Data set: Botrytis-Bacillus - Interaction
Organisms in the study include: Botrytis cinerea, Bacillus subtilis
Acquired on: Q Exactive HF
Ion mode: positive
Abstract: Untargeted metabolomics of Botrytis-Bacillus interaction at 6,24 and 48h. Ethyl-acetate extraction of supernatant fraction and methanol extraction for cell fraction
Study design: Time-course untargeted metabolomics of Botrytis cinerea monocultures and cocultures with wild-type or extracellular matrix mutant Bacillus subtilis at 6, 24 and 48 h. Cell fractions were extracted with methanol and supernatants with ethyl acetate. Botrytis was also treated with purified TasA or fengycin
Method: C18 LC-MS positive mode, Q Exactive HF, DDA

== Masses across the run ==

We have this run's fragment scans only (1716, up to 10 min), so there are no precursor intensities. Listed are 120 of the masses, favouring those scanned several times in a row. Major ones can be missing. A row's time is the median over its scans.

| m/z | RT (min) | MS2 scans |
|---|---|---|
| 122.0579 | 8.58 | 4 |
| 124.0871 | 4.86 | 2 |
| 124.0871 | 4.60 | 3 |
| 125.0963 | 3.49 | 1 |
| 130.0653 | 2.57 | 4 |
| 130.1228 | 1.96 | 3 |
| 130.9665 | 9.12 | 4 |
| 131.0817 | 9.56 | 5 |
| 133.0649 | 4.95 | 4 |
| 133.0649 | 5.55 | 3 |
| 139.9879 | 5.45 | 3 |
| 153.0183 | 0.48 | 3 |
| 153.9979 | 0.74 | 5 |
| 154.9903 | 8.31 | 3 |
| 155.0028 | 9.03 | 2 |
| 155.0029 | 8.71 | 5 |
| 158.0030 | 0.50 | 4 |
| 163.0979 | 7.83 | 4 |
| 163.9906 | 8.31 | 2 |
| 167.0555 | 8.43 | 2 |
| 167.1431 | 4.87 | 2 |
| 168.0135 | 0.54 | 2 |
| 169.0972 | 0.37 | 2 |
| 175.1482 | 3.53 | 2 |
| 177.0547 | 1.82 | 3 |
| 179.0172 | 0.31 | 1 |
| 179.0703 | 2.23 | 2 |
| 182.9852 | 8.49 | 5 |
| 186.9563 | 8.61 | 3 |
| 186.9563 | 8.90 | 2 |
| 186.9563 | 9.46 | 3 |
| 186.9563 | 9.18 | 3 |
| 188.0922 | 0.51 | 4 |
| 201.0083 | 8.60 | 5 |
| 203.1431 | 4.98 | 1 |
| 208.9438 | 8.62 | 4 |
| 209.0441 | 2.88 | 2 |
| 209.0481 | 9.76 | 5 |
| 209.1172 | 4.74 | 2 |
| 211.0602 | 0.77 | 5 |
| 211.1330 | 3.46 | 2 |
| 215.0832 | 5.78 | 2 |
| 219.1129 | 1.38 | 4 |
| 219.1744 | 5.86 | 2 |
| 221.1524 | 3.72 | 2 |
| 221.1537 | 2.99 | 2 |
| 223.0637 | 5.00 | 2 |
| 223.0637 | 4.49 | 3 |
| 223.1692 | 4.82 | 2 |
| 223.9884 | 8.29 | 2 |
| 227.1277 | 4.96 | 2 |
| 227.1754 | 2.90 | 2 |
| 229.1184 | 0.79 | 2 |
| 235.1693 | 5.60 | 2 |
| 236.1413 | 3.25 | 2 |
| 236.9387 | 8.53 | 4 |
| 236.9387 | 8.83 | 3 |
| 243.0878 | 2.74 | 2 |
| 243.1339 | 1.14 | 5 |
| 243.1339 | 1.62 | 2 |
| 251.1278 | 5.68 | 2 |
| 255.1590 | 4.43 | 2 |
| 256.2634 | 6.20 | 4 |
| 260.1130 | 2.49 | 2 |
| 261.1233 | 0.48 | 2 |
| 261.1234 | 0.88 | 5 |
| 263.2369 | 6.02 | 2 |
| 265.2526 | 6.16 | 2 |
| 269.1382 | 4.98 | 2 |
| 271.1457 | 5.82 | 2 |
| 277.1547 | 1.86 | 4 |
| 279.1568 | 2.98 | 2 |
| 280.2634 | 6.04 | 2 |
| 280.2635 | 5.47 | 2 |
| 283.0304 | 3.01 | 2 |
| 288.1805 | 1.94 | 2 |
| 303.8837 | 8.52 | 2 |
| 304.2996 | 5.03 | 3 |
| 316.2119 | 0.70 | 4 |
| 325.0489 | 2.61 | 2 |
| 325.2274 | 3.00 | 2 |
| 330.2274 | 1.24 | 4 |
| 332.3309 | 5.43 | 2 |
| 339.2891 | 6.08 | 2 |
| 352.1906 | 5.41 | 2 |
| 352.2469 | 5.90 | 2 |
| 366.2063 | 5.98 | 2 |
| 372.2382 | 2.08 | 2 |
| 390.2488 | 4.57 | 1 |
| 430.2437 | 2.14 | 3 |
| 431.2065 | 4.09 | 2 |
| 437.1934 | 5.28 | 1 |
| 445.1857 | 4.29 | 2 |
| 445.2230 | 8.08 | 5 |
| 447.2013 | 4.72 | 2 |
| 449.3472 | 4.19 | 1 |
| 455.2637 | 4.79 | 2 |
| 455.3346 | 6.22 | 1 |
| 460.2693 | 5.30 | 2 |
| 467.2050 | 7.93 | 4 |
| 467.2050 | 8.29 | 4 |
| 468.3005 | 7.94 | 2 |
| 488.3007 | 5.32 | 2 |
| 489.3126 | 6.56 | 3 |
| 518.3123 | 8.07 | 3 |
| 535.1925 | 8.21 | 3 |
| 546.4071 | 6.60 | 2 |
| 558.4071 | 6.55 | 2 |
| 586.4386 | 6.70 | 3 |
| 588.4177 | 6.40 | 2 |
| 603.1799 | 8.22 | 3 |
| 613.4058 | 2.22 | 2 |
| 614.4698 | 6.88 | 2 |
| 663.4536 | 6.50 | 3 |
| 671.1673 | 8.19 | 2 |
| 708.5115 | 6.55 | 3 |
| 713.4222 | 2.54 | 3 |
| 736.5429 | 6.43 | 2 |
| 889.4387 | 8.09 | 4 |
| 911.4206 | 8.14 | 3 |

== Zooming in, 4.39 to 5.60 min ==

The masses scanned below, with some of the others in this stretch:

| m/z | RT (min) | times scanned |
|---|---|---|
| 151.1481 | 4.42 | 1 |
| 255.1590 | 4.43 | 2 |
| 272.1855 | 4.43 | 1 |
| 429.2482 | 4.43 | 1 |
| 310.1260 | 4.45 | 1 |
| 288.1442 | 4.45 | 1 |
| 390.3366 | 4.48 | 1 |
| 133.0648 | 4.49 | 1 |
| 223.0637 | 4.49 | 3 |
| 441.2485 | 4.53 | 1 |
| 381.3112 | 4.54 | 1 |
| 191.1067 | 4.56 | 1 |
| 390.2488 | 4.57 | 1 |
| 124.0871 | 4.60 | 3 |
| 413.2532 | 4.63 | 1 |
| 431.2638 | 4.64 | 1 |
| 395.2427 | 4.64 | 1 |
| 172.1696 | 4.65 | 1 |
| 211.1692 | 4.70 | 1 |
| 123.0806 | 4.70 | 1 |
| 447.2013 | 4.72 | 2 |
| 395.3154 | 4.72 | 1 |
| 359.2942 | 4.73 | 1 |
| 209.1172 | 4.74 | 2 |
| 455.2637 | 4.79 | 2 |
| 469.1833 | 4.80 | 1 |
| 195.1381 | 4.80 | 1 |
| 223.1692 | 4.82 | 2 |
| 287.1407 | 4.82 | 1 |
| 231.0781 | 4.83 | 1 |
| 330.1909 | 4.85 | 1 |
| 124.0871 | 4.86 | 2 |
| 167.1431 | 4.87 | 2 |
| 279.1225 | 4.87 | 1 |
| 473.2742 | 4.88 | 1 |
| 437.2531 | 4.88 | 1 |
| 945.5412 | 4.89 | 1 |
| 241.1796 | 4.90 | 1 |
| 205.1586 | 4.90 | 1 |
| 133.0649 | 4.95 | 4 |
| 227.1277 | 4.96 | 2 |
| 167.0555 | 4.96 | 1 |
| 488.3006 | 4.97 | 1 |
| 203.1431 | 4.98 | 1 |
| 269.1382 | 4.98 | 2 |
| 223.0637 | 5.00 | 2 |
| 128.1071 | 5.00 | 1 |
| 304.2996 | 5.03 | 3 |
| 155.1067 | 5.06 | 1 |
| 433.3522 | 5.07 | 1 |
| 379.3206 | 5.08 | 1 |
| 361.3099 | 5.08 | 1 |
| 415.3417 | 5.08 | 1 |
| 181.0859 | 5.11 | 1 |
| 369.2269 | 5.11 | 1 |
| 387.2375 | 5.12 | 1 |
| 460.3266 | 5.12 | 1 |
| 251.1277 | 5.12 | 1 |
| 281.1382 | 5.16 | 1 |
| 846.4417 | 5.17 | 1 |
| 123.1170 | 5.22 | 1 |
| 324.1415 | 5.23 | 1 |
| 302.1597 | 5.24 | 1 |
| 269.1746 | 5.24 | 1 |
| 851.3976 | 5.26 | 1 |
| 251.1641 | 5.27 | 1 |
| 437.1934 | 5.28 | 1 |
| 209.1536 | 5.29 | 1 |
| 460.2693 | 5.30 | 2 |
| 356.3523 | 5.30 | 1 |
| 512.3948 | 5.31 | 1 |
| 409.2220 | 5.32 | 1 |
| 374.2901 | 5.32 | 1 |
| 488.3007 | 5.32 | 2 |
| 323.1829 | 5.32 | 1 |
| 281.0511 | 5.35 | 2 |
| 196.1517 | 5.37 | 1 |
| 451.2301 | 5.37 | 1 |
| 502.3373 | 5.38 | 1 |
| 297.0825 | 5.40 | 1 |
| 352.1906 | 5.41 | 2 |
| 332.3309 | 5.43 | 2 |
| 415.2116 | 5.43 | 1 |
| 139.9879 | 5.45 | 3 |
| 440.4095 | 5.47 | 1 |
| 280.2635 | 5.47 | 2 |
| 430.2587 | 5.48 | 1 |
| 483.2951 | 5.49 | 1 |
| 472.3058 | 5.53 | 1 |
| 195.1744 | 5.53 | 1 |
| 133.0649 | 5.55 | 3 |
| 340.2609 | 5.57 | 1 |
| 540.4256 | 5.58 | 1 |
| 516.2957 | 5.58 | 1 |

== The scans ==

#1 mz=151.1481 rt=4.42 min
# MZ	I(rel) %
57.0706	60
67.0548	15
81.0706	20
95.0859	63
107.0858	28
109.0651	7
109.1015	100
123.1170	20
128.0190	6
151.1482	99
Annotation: Ion formula C11H19+; adduct and structure open.
Fragment ions:
- 57.0706: C4H9+ (C7H10 lost)
- 67.0548: C5H7+ (C6H12 lost)
- 81.0706: C6H9+ (C5H10 lost)
- 95.0859: C7H11+ (C4H8 lost)
- 107.0858: C8H11+ (C3H8 lost)
- 109.1015: C8H13+ (C3H6 lost)
- 123.1170: C9H15+ (C2H4 lost)
- 151.1482: C11H19+ (precursor)

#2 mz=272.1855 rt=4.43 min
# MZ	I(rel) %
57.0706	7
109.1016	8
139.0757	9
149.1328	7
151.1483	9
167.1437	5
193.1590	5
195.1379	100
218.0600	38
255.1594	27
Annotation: C14H26NO4+; most likely C14H22O4 as [M+NH4]+. No structure assigned.
Fragment ions:
- 57.0706: C4H9+
- 109.1016: C8H13+
- 139.0757: C8H11O2+
- 149.1328: C11H17+
- 151.1483: C11H19+
- 167.1437: C11H19O+
- 193.1590: C13H21O+ (CH5NO3 lost)
- 195.1379: C12H19O2+ (C2H7NO2 lost)
- 255.1594: C14H23O4+ (NH3 lost)
Structure candidates for C14H22O4 [M+NH4]+, most likely first:
- CCC1(C(C)C)OC(=O)C(=C(C)OC(C)=O)C1C 16%
- CC(C)(C)CC(C)(C)C1=CC(=O)OC1CC(=O)O 6%
- CCC1(CC)OC(=O)C(=C(C)OC(C)=O)C1(C)C 5%
- none of these 73%

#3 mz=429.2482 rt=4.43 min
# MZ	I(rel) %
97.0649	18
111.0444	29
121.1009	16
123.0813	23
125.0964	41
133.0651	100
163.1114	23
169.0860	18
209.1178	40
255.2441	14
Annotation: Ion formula probably C22H37O8+.
Fragment ions:
- 97.0649: C6H9O+
- 111.0444: C6H7O2+
- 121.1009: C9H13+
- 123.0813: C8H11O+
- 125.0964: C8H13O+
- 133.0651: C9H9O+
- 163.1114: C11H15O+
- 169.0860: C9H13O3+
- 209.1178: C12H17O3+

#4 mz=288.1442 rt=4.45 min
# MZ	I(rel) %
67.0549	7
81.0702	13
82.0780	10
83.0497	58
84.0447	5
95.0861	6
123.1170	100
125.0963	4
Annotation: Ion formula probably C13H22NO6+.
Fragment ions:
- 67.0549: C5H7+
- 81.0702: C6H9+
- 83.0497: C5H7O+
- 84.0447: C4H6NO+
- 95.0861: C7H11+
- 123.1170: C9H15+
- 125.0963: C8H13O+

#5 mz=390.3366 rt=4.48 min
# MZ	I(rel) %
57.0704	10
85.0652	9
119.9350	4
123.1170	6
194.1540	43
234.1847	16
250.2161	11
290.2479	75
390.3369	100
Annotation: C25H44NO2+; most likely C25H43NO2 as [M+H]+. No structure assigned.
Fragment ions:
- 57.0704: C4H9+
- 85.0652: C5H9O+
- 123.1170: C9H15+
- 194.1540: C12H20NO+
- 290.2479: C19H32NO+
- 390.3369: C25H44NO2+ (precursor)

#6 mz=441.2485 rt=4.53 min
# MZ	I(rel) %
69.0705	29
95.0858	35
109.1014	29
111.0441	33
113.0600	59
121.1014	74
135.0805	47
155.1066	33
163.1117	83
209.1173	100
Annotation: Ion formula probably C23H37O8+.
Fragment ions:
- 69.0705: C5H9+
- 95.0858: C7H11+
- 109.1014: C8H13+
- 111.0441: C6H7O2+
- 113.0600: C6H9O2+
- 121.1014: C9H13+
- 135.0805: C9H11O+
- 155.1066: C9H15O2+
- 163.1117: C11H15O+
- 209.1173: C12H17O3+

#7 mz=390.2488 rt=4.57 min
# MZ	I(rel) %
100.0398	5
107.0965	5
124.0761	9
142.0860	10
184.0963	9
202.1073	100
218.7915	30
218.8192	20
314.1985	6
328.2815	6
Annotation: C19H36NO7+; most likely C19H35NO7 as [M+H]+. No structure assigned.
Fragment ions:
- 100.0398: C4H6NO2+
- 124.0761: C7H10NO+
- 142.0860: C7H12NO2+
- 202.1073: C9H16NO4+

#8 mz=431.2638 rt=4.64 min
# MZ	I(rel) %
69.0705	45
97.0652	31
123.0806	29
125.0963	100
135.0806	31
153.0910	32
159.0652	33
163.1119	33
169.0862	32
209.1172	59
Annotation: C22H39O8+; most likely C22H38O8 as [M+H]+. No structure assigned.
Fragment ions:
- 69.0705: C5H9+
- 97.0652: C6H9O+
- 123.0806: C8H11O+
- 125.0963: C8H13O+
- 135.0806: C9H11O+
- 153.0910: C9H13O2+
- 159.0652: C7H11O4+
- 163.1119: C11H15O+
- 169.0862: C9H13O3+
- 209.1172: C12H17O3+

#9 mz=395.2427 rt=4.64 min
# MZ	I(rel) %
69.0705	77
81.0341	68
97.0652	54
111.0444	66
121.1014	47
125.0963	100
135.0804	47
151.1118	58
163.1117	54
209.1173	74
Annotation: Comes out with scan 8, and the two masses fit one molecule, C22H38O8, as [M+H]+ there and [M+H-2H2O]+ here. The ion is then C22H35O6+.
Fragment ions:
- 69.0705: C5H9+
- 81.0341: C5H5O+
- 97.0652: C6H9O+
- 111.0444: C6H7O2+
- 121.1014: C9H13+
- 125.0963: C8H13O+
- 135.0804: C9H11O+
- 151.1118: C10H15O+
- 163.1117: C11H15O+
- 209.1173: C12H17O3+

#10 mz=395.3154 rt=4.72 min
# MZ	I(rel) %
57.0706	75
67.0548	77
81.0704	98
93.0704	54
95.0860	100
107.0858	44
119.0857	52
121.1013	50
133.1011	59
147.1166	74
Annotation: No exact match. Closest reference: Methyl Deoxycholate, COC(=O)CCC(C)C1CCC2C3CCC4CC(O)CCC4(C)C3CC(O)C12C ([M+H]+ 407.3156), shifted by -12.0000 (-C). So [M+H]+ of C24H42O4. Treat the relationship as a lead only.
Fragment ions:
- 57.0706: C4H9+
- 67.0548: C5H7+
- 81.0704: C6H9+
- 93.0704: C7H9+
- 95.0860: C7H11+
- 107.0858: C8H11+
- 119.0857: C9H11+
- 121.1013: C9H13+
- 133.1011: C10H13+
- 147.1166: C11H15+

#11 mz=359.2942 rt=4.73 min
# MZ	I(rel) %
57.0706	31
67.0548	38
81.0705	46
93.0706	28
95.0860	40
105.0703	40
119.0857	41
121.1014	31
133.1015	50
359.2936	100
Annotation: Elutes with scan 10, and together they fit one molecule, C24H42O4, as [M+H]+ there and [M+H-2H2O]+ here. So this ion is probably C24H39O2+.
Fragment ions:
- 57.0706: C4H9+
- 67.0548: C5H7+
- 81.0705: C6H9+
- 93.0706: C7H9+
- 95.0860: C7H11+
- 105.0703: C8H9+
- 119.0857: C9H11+
- 121.1014: C9H13+
- 133.1015: C10H13+
- 359.2936: C24H39O2+ (precursor)

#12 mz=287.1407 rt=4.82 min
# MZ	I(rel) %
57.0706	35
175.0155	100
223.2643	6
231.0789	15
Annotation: C14H24O4P+; most likely C14H23O4P as [M+H]+. No structure assigned.
Fragment ions:
- 57.0706: C4H9+
- 175.0155: C6H8O4P+
- 231.0789: C10H16O4P+ (C4H8 lost)
Structure candidates for C14H23O4P [M+H]+, most likely first:
- (2,4-ditert-butylphenyl) dihydrogen phosphate, CC(C)(C)c1ccc(OP(=O)(O)O)c(C(C)(C)C)c1 33%
- (3,5-ditert-butylphenyl) dihydrogen phosphate, CC(C)(C)c1cc(OP(=O)(O)O)cc(C(C)(C)C)c1 5%
- none of these 62%

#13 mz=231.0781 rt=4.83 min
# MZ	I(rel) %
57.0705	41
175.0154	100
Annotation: C12H16KO2+; most likely C12H16O2 as [M+K]+. No structure assigned. Another ion of the same compound would help confirm this.
Fragment ions:
- 57.0705: C4H9+
- 175.0154: C8H8KO2+ (C4H8 lost)

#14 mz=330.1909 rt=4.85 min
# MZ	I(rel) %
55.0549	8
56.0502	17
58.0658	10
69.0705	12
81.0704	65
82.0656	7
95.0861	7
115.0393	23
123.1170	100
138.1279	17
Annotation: C16H28NO6+; most likely C16H27NO6 as [M+H]+. No structure assigned. Class: Fatty Acyls.
Fragment ions:
- 55.0549: C4H7+
- 56.0502: C3H6N+
- 58.0658: C3H8N+
- 69.0705: C5H9+
- 81.0704: C6H9+
- 82.0656: C5H8N+
- 95.0861: C7H11+
- 115.0393: C5H7O3+
- 123.1170: C9H15+
- 138.1279: C9H16N+

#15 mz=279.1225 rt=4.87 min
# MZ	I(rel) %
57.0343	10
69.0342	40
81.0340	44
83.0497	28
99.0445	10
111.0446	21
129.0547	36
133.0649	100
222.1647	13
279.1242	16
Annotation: Ion formula C15H19O5+; adduct and structure open.
Fragment ions:
- 57.0343: C3H5O+
- 69.0342: C4H5O+
- 81.0340: C5H5O+
- 83.0497: C5H7O+
- 99.0445: C5H7O2+
- 111.0446: C6H7O2+
- 129.0547: C6H9O3+
- 133.0649: C9H9O+
- 279.1242: C15H19O5+ (precursor)

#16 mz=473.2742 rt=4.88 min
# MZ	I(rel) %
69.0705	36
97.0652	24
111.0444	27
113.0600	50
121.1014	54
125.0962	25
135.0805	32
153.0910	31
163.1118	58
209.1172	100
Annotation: Ion formula C24H41O9+; adduct and structure open.
Fragment ions:
- 69.0705: C5H9+
- 97.0652: C6H9O+
- 111.0444: C6H7O2+
- 113.0600: C6H9O2+
- 121.1014: C9H13+
- 125.0962: C8H13O+
- 135.0805: C9H11O+
- 153.0910: C9H13O2+
- 163.1118: C11H15O+
- 209.1172: C12H17O3+

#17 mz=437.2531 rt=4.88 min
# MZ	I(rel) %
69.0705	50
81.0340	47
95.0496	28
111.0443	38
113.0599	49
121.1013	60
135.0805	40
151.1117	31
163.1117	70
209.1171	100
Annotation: Ion formula C24H37O7+; adduct and structure open.
Fragment ions:
- 69.0705: C5H9+
- 81.0340: C5H5O+
- 95.0496: C6H7O+
- 111.0443: C6H7O2+
- 113.0599: C6H9O2+
- 121.1013: C9H13+
- 135.0805: C9H11O+
- 151.1117: C10H15O+
- 163.1117: C11H15O+
- 209.1171: C12H17O3+

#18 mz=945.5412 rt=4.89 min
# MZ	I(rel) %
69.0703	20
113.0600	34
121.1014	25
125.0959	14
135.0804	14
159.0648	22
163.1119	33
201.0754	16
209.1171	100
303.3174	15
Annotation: Ion formula probably C48H81O18+.
Fragment ions:
- 69.0703: C5H9+
- 113.0600: C6H9O2+
- 121.1014: C9H13+
- 125.0959: C8H13O+
- 135.0804: C9H11O+
- 159.0648: C7H11O4+
- 163.1119: C11H15O+
- 201.0754: C9H13O5+
- 209.1171: C12H17O3+

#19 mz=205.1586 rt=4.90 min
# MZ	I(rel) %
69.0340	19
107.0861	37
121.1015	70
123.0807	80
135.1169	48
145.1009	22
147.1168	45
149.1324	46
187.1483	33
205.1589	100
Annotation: Ion formula C14H21O+; adduct and structure open.
Fragment ions:
- 69.0340: C4H5O+
- 107.0861: C8H11+ (C6H10O lost)
- 121.1015: C9H13+ (C5H8O lost)
- 123.0807: C8H11O+ (C6H10 lost)
- 135.1169: C10H15+ (C4H6O lost)
- 145.1009: C11H13+ (C3H8O lost)
- 147.1168: C11H15+ (C3H6O lost)
- 149.1324: C11H17+ (C3H4O lost)
- 187.1483: C14H19+ (H2O lost)
- 205.1589: C14H21O+ (precursor)

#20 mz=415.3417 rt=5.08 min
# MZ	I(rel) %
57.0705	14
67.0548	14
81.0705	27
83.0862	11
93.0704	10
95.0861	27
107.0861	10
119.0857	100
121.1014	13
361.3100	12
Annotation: C24H47O5+; most likely C24H46O5 as [M+H]+. No structure assigned.
Fragment ions:
- 57.0705: C4H9+
- 67.0548: C5H7+
- 81.0705: C6H9+
- 83.0862: C6H11+
- 93.0704: C7H9+
- 95.0861: C7H11+
- 107.0861: C8H11+
- 119.0857: C9H11+
- 121.1014: C9H13+

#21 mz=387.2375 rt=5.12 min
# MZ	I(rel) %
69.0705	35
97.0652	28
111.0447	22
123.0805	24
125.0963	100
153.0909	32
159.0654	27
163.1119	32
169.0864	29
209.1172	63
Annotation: C20H35O7+; most likely C20H34O7 as [M+H]+. No structure assigned.
Fragment ions:
- 69.0705: C5H9+
- 97.0652: C6H9O+
- 111.0447: C6H7O2+
- 123.0805: C8H11O+
- 125.0963: C8H13O+
- 153.0909: C9H13O2+
- 159.0654: C7H11O4+
- 163.1119: C11H15O+
- 169.0864: C9H13O3+
- 209.1172: C12H17O3+
Structure candidates for C20H34O7 [M+H]+, most likely first:
- Scleroketide A, CCCCCC=CC(=O)OC1C(C)OC(C)(C(O)C(C)C(=O)O)C(O)C1C 20%
- CCCCCC=CC(=O)OC1C(C)OC(=O)C(C)C(O)C(C)(O)C(O)C1C (in silico) 5%
- none of these 75%

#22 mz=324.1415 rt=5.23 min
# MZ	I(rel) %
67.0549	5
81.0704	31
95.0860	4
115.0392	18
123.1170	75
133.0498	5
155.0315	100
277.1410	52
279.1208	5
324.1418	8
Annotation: C14H23NNaO6+; most likely C14H23NO6 as [M+Na]+. No structure assigned. Class: Fatty Acyls.
Fragment ions:
- 67.0549: C5H7+
- 81.0704: C6H9+
- 95.0860: C7H11+
- 115.0392: C5H7O3+
- 123.1170: C9H15+
- 133.0498: C5H9O4+
- 155.0315: C5H8NaO4+
- 279.1208: C13H20NaO5+ (CH3NO lost)
- 324.1418: C14H23NNaO6+ (precursor)

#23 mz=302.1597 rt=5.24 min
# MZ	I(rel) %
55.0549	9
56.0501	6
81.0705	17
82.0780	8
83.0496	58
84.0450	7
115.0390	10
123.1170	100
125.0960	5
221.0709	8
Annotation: Comes out with scan 22, and together they fit one molecule, C14H23NO6, as [M+Na]+ there and [M+H]+ here. So this ion is probably C14H24NO6+.
Fragment ions:
- 55.0549: C4H7+
- 56.0501: C3H6N+
- 81.0705: C6H9+
- 83.0496: C5H7O+
- 84.0450: C4H6NO+
- 115.0390: C5H7O3+
- 123.1170: C9H15+
- 125.0960: C8H13O+

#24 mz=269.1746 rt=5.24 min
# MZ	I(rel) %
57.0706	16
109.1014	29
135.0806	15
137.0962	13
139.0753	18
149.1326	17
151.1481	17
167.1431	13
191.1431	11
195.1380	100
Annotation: C15H25O4+; most likely C15H24O4 as [M+H]+. No structure assigned.
Fragment ions:
- 57.0706: C4H9+
- 109.1014: C8H13+
- 135.0806: C9H11O+
- 137.0962: C9H13O+
- 139.0753: C8H11O2+
- 149.1326: C11H17+
- 151.1481: C11H19+
- 167.1431: C11H19O+
- 191.1431: C13H19O+ (C2H6O3 lost)
- 195.1380: C12H19O2+ (C3H6O2 lost)

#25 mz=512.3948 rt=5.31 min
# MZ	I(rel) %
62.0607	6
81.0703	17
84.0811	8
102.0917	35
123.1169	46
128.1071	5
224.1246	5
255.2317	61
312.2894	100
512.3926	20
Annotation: C29H54NO6+; most likely C29H53NO6 as [M+H]+. No structure assigned.
Fragment ions:
- 62.0607: C2H8NO+
- 81.0703: C6H9+
- 84.0811: C5H10N+
- 102.0917: C5H12NO+
- 123.1169: C9H15+
- 128.1071: C7H14NO+
- 255.2317: C16H31O2+
- 512.3926: C29H54NO6+ (precursor)
Structure candidates for C29H53NO6 [M+H]+, most likely first:
- CCCCCCCCCCCCCC(=O)OCCN1C(C)(C)CC(OC(=O)CCC(=O)O)CC1(C)C (in silico) 17%
- none of these 83%

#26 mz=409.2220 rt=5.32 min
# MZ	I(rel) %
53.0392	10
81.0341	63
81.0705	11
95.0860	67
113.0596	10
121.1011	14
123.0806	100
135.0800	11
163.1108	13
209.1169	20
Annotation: Ion formula C22H33O7+; adduct and structure open.
Fragment ions:
- 53.0392: C4H5+
- 81.0341: C5H5O+
- 81.0705: C6H9+
- 95.0860: C7H11+
- 113.0596: C6H9O2+
- 121.1011: C9H13+
- 123.0806: C8H11O+
- 135.0800: C9H11O+
- 209.1169: C12H17O3+
Structure candidates, most likely first:
- Botcinin A, CCCCC(O)C=CC(=O)OC1C(C)OC2(C)C(OC(C)=O)C(C)C(=O)OC2C1C as [M+H-H2O]+ 7%
- CCCC=CC=CC(=O)OC1C(C)OC2(C)C(OC(C)=O)C(C)C(=O)OC2C1C as [M+H]+ (in silico) 3%
- none of these 90%

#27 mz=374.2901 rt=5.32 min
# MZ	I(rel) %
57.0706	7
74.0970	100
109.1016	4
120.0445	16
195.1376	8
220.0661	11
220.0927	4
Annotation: Ion formula probably C20H40NO5+.
Fragment ions:
- 57.0706: C4H9+
- 74.0970: C4H12N+
- 109.1016: C8H13+
- 120.0445: C7H6NO+
- 195.1376: C12H19O2+

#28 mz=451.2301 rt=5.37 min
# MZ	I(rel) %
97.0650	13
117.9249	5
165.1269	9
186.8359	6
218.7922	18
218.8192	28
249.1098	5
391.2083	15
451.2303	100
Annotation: Ion formula probably C22H36NaO8+. A better scan would help confirm this.

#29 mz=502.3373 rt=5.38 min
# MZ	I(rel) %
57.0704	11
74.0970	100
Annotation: Ion formula probably C26H48NO8+.
Fragment ions:
- 57.0704: C4H9+
- 74.0970: C4H12N+

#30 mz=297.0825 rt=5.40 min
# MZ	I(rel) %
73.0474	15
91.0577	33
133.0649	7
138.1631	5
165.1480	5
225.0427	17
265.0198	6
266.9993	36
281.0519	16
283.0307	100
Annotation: Likely iron adduct ion: FeC10H25O4S+.

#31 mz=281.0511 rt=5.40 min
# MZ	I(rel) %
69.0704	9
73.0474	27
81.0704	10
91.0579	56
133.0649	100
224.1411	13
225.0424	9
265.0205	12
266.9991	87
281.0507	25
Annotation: Reads as siloxane background ion.

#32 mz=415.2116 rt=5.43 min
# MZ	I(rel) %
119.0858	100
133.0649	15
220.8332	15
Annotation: Ion formula probably C24H31O6+.
Fragment ions:
- 119.0858: C9H11+
- 133.0649: C9H9O+
Structure candidates, most likely first:
- Dimethyldibenzylidene sorbitol, Cc1ccc(C2OC3COC(c4ccc(C)c(C)c4)OC3C(C(O)CO)O2)cc1C as [M+H]+ 13%
- Schizandrin, COc1cc2c(c(OC)c1OC)-c1c(cc(OC)c(OC)c1OC)CC(C)(O)C(C)C2 as [M+H-H2O]+ 7%
- CCc1ccc(C2OC3COC(c4ccc(CC)cc4)OC3C(C(O)CO)O2)cc1 as [M+H]+ 5%
- none of these 75%

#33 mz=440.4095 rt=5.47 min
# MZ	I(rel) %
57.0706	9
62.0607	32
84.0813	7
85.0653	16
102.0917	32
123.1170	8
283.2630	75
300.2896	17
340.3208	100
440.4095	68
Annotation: C27H54NO3+; most likely C27H53NO3 as [M+H]+. No structure assigned. Class: Fatty Acyls.
Fragment ions:
- 57.0706: C4H9+
- 62.0607: C2H8NO+
- 84.0813: C5H10N+
- 85.0653: C5H9O+
- 102.0917: C5H12NO+
- 123.1170: C9H15+
- 283.2630: C18H35O2+
- 440.4095: C27H54NO3+ (precursor)
Structure candidates for C27H53NO3 [M+H]+, most likely first:
- CCCCCCCCCCCCCCCC(=O)OCCN1C(C)(C)CC(O)CC1(C)C (in silico) 20%
- none of these 80%

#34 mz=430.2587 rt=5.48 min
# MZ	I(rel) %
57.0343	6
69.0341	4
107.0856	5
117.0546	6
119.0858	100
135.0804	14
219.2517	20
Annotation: Formula candidates: C25H36NO5+ 0.84. If C25H36NO5+: peaks explained: 135.0804 C9H11O+, 119.0858 C9H11+, 117.0546 C5H9O3+, 107.0856 C8H11+, 69.0341 C4H5O+, 57.0343 C3H5O+.

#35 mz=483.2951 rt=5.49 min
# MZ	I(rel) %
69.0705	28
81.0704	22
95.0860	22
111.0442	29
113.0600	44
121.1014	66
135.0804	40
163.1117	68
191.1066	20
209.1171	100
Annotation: C26H43O8+; most likely C26H42O8 as [M+H]+. No structure assigned.
Fragment ions:
- 69.0705: C5H9+
- 81.0704: C6H9+
- 95.0860: C7H11+
- 111.0442: C6H7O2+
- 113.0600: C6H9O2+
- 121.1014: C9H13+
- 135.0804: C9H11O+
- 163.1117: C11H15O+
- 191.1066: C12H15O2+
- 209.1171: C12H17O3+

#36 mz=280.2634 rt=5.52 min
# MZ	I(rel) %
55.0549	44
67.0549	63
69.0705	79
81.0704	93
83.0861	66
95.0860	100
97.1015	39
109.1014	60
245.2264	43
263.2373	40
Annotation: A weak lead: FA 18:2 amide, C18H33NO, [M+H]+.
Fragment ions:
- 55.0549: C4H7+
- 67.0549: C5H7+
- 69.0705: C5H9+
- 81.0704: C6H9+
- 83.0861: C6H11+
- 95.0860: C7H11+
- 97.1015: C7H13+
- 109.1014: C8H13+
- 245.2264: C18H29+ (H2O + NH3 lost)
- 263.2373: C18H31O+ (NH3 lost)

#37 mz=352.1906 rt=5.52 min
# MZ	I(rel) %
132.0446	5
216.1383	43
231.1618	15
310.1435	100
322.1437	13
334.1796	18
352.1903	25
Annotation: Ion formula C22H26NO3+; adduct and structure open.

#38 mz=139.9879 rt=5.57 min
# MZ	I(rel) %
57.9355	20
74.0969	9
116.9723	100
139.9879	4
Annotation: Reads as inorganic or metal-containing ion.

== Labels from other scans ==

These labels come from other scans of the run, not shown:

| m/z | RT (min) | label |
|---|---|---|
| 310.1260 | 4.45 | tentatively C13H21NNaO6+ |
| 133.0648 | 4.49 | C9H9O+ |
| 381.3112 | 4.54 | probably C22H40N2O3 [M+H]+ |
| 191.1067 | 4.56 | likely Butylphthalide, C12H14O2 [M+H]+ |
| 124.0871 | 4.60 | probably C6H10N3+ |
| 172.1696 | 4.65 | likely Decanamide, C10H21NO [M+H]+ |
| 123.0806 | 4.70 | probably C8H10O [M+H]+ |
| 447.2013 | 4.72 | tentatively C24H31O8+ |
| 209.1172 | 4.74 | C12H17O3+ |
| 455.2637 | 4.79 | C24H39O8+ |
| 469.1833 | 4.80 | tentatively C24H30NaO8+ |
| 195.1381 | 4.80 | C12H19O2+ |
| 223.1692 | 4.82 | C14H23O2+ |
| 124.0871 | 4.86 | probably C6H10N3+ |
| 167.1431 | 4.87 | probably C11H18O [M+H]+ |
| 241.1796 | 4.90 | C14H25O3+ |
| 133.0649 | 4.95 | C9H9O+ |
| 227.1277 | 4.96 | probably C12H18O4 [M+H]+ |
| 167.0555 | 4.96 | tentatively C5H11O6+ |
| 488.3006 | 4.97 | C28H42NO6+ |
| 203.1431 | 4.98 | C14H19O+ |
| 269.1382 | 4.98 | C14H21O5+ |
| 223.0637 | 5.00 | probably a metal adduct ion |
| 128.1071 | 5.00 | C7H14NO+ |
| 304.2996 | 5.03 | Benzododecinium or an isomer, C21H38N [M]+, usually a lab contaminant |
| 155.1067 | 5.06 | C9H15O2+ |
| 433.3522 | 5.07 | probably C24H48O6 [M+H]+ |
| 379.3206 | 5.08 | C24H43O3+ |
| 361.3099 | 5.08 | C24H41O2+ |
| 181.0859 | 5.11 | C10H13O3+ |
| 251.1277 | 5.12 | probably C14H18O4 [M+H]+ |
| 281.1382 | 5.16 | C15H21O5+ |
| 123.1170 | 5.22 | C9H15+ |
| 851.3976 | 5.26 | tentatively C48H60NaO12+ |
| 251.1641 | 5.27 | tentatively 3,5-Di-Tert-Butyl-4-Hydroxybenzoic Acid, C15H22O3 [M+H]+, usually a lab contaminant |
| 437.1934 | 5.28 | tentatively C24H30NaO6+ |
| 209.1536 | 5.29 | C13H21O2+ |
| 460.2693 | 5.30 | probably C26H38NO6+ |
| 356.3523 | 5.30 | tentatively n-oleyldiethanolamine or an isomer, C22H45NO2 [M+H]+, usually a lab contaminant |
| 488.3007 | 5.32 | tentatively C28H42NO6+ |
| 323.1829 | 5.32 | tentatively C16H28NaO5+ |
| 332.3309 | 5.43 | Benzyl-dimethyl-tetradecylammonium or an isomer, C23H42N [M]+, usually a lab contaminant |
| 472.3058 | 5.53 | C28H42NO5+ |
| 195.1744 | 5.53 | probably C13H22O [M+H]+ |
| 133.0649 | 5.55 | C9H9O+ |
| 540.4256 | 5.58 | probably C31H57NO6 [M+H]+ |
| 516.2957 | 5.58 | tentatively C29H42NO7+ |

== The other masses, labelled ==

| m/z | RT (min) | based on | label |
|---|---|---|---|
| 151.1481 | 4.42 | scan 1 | C11H19+ |
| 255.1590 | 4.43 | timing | probably [M+H]+ of the molecule that gives 272.1855 (C14H22O4) |
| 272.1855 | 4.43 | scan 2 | probably C14H22O4 [M+NH4]+ |
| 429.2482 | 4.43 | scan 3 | tentatively C22H37O8+ |
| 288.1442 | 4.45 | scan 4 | tentatively C13H22NO6+ |
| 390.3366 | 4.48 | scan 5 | probably C25H43NO2 [M+H]+ |
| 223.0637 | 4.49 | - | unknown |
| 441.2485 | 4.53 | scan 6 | tentatively C23H37O8+ |
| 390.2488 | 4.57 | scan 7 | probably C19H35NO7 [M+H]+ |
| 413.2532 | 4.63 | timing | probably [M+H-H2O]+ of the molecule that gives 431.2638 (C22H38O8) |
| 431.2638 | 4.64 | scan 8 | probably C22H38O8 [M+H]+ |
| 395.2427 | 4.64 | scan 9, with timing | probably [M+H-2H2O]+ of the molecule that gives 431.2638 (C22H38O8) |
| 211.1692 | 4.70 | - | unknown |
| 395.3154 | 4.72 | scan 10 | probably C24H42O4 [M+H]+ |
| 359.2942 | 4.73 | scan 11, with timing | probably [M+H-2H2O]+ of the molecule that gives 395.3154 (C24H42O4) |
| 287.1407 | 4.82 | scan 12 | probably C14H23O4P [M+H]+ |
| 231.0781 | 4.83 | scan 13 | probably C12H16O2 [M+K]+ |
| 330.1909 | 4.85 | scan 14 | probably C16H27NO6 [M+H]+ |
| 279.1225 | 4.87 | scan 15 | C15H19O5+ |
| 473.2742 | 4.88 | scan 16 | C24H41O9+ |
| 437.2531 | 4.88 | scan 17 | C24H37O7+ |
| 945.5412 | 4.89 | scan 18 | tentatively C48H81O18+ |
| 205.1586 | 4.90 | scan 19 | C14H21O+ |
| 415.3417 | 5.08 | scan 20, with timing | probably [M+H-H2O]+ of the molecule that gives 433.3522 (C24H48O6) |
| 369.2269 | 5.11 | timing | probably [M+H-H2O]+ of the molecule that gives 387.2375 (C20H34O7) |
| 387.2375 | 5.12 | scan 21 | probably C20H34O7 [M+H]+ |
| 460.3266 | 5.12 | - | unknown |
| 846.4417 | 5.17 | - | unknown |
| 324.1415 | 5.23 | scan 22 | probably C14H23NO6 [M+Na]+ |
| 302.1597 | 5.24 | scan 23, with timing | probably [M+H]+ of the molecule that gives 324.1415 (C14H23NO6) |
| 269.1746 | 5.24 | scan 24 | probably C15H24O4 [M+H]+ |
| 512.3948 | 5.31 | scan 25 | probably C29H53NO6 [M+H]+ |
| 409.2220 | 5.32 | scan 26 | C22H33O7+ |
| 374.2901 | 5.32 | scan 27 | tentatively C20H40NO5+ |
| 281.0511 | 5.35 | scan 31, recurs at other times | probably a siloxane background ion (perhaps background, or a peak's tail) |
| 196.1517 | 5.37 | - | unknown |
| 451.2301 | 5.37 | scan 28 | tentatively C22H36NaO8+ |
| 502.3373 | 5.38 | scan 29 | tentatively C26H48NO8+ |
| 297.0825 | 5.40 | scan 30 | probably an iron adduct ion |
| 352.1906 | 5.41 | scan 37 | probably C22H26NO3+ |
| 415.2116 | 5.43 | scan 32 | tentatively C24H31O6+ |
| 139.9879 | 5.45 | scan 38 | probably an inorganic or metal-containing ion |
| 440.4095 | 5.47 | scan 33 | probably C27H53NO3 [M+H]+ |
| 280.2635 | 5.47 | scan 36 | tentatively FA 18:2 amide, C18H33NO [M+H]+ |
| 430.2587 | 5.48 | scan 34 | unknown |
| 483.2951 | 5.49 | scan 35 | probably C26H42O8 [M+H]+ |
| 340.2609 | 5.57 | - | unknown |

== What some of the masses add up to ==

- At 4.43 min, 2 masses probably come from one molecule, C14H22O4: 272.1855 [M+NH4]+ and 255.1590 [M+H]+.
- At 4.64 min, 3 masses probably come from one molecule, C22H38O8: 431.2638 [M+H]+, 413.2532 [M+H-H2O]+ and 395.2427 [M+H-2H2O]+.
- At 4.72 min, 2 masses probably come from one molecule, C24H42O4: 395.3154 [M+H]+ and 359.2942 [M+H-2H2O]+.
- At 5.07 min, 2 masses probably come from one molecule, C24H48O6: 433.3522 [M+H]+ and 415.3417 [M+H-H2O]+.
- At 5.12 min, 2 masses probably come from one molecule, C20H34O7: 387.2375 [M+H]+ and 369.2269 [M+H-H2O]+.
- At 5.23 min, 2 masses probably come from one molecule, C14H23NO6: 324.1415 [M+Na]+ and 302.1597 [M+H]+.